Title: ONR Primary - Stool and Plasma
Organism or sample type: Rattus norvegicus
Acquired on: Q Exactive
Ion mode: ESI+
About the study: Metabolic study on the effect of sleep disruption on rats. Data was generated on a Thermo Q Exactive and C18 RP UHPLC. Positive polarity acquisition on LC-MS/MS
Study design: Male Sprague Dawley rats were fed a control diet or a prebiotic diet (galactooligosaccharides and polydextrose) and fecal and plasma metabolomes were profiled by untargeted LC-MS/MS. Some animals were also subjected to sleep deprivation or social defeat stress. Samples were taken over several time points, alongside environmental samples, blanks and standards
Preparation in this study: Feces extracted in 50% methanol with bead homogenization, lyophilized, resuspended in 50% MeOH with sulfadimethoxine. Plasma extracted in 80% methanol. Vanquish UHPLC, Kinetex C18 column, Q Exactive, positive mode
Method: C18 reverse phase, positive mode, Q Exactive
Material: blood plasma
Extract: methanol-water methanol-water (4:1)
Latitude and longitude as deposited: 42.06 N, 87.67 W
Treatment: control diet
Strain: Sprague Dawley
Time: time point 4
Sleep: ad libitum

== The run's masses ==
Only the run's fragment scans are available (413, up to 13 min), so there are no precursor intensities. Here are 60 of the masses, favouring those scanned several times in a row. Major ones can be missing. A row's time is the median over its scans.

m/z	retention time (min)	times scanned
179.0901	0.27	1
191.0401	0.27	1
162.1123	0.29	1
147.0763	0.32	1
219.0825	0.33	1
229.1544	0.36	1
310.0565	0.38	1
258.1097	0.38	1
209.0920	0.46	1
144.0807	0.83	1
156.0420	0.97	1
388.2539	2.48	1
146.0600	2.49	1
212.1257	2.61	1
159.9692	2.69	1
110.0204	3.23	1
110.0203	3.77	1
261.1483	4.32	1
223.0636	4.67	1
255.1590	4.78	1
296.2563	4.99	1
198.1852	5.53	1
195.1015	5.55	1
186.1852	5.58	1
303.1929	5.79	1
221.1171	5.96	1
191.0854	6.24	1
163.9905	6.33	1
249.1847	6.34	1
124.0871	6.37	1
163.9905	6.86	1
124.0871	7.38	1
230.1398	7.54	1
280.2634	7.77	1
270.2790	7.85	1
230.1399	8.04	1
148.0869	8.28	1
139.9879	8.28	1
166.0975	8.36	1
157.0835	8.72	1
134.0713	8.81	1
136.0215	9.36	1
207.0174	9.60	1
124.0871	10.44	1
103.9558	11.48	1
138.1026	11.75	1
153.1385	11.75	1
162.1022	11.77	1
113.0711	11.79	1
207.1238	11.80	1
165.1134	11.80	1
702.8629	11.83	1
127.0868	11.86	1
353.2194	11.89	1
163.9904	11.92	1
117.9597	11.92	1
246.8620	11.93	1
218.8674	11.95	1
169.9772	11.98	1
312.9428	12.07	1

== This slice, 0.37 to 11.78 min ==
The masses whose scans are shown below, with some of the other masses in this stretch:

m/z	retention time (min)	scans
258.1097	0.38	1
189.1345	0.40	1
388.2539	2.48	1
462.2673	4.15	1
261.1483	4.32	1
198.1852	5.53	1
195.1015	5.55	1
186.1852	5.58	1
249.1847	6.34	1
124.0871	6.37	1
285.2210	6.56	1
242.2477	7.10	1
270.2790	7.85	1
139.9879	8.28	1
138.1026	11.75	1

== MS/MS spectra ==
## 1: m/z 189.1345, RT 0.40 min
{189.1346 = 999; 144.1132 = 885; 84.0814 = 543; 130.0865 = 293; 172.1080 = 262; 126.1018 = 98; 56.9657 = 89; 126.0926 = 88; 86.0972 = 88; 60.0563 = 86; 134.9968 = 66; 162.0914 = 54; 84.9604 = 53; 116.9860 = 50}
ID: Ion formula C7H17N4O2+; adduct and structure open. Confidence 1.00. Class: Carboxylic acids and derivatives.
Peak formulas, by exact mass:
84.0814: C5H10N+
86.0972: C5H12N+
126.1018: C6H12N3+
130.0865: C6H12NO2+
144.1132: C6H14N3O+
172.1080: C7H14N3O2+
189.1346: precursor

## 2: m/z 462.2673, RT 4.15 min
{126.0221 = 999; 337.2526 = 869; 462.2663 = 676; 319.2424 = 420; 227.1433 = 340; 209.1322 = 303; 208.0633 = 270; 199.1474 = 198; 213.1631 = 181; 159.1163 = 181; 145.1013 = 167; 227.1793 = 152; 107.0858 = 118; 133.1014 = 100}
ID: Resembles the [M+H-2H2O]+ spectrum of Taurodeoxycholic acid (CC(CCC(=O)NCCS(=O)(=O)O)C1CCC2C3CCC4CC(O)CCC4(C)C3CC(O)C12C, m/z 464.2829); the precursor differs by -H2. That gives C26H40NO4S+. The link is tentative.
Peak formulas, by exact mass:
107.0858: C8H11+
126.0221: C2H8NO3S+
133.1014: C10H13+
145.1013: C11H13+
159.1163: C12H15+
208.0633: C7H14NO4S+
209.1322: C16H17+
227.1433: C16H19O+
227.1793: C17H23+
319.2424: C24H31+
337.2526: C24H33O+
462.2663: precursor

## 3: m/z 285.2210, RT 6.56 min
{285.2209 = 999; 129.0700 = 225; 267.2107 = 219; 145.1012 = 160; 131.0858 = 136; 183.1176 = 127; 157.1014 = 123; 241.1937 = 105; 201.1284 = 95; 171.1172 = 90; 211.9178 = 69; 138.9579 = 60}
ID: Ion formula C20H29O+; adduct and structure open. Confidence 0.99.
Peak formulas, by exact mass:
129.0700: C10H9+
131.0858: C10H11+
145.1012: C11H13+
157.1014: C12H13+
171.1172: C13H15+
183.1176: C14H15+
201.1284: C14H17O+
267.2107: C20H27+
285.2209: precursor

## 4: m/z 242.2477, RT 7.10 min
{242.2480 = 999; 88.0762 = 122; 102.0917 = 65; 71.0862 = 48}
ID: Ion C15H32NO+, likely [M+H]+ of C15H31NO; structure open. Confidence 1.00.
Peak formulas, by exact mass:
71.0862: C5H11+
88.0762: C4H10NO+
102.0917: C5H12NO+
242.2480: precursor

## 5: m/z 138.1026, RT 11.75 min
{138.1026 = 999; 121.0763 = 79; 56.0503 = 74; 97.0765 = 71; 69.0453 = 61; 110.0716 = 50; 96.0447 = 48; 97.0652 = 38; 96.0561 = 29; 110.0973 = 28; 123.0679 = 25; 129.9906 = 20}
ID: Ion formula C7H12N3+; adduct and structure open. Confidence 0.92.
Peak formulas, by exact mass:
56.0503: C3H6N+
69.0453: C3H5N2+
96.0561: C4H6N3+
97.0765: C5H9N2+
110.0716: C5H8N3+
121.0763: C7H9N2+
138.1026: precursor

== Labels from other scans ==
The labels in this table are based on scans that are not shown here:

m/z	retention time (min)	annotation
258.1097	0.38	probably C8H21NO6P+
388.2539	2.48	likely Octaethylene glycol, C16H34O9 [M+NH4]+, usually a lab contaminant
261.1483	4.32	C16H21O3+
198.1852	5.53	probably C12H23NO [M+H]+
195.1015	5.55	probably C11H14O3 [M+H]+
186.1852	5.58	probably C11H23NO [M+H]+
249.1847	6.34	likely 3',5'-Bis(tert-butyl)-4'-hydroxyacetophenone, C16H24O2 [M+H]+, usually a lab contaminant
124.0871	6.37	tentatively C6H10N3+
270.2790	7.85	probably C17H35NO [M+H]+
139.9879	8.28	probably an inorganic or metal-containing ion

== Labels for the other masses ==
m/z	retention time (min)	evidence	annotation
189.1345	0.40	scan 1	C7H17N4O2+
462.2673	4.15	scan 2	C26H40NO4S+
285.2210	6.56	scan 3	C20H29O+
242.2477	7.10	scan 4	probably C15H31NO [M+H]+
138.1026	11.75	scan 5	C7H12N3+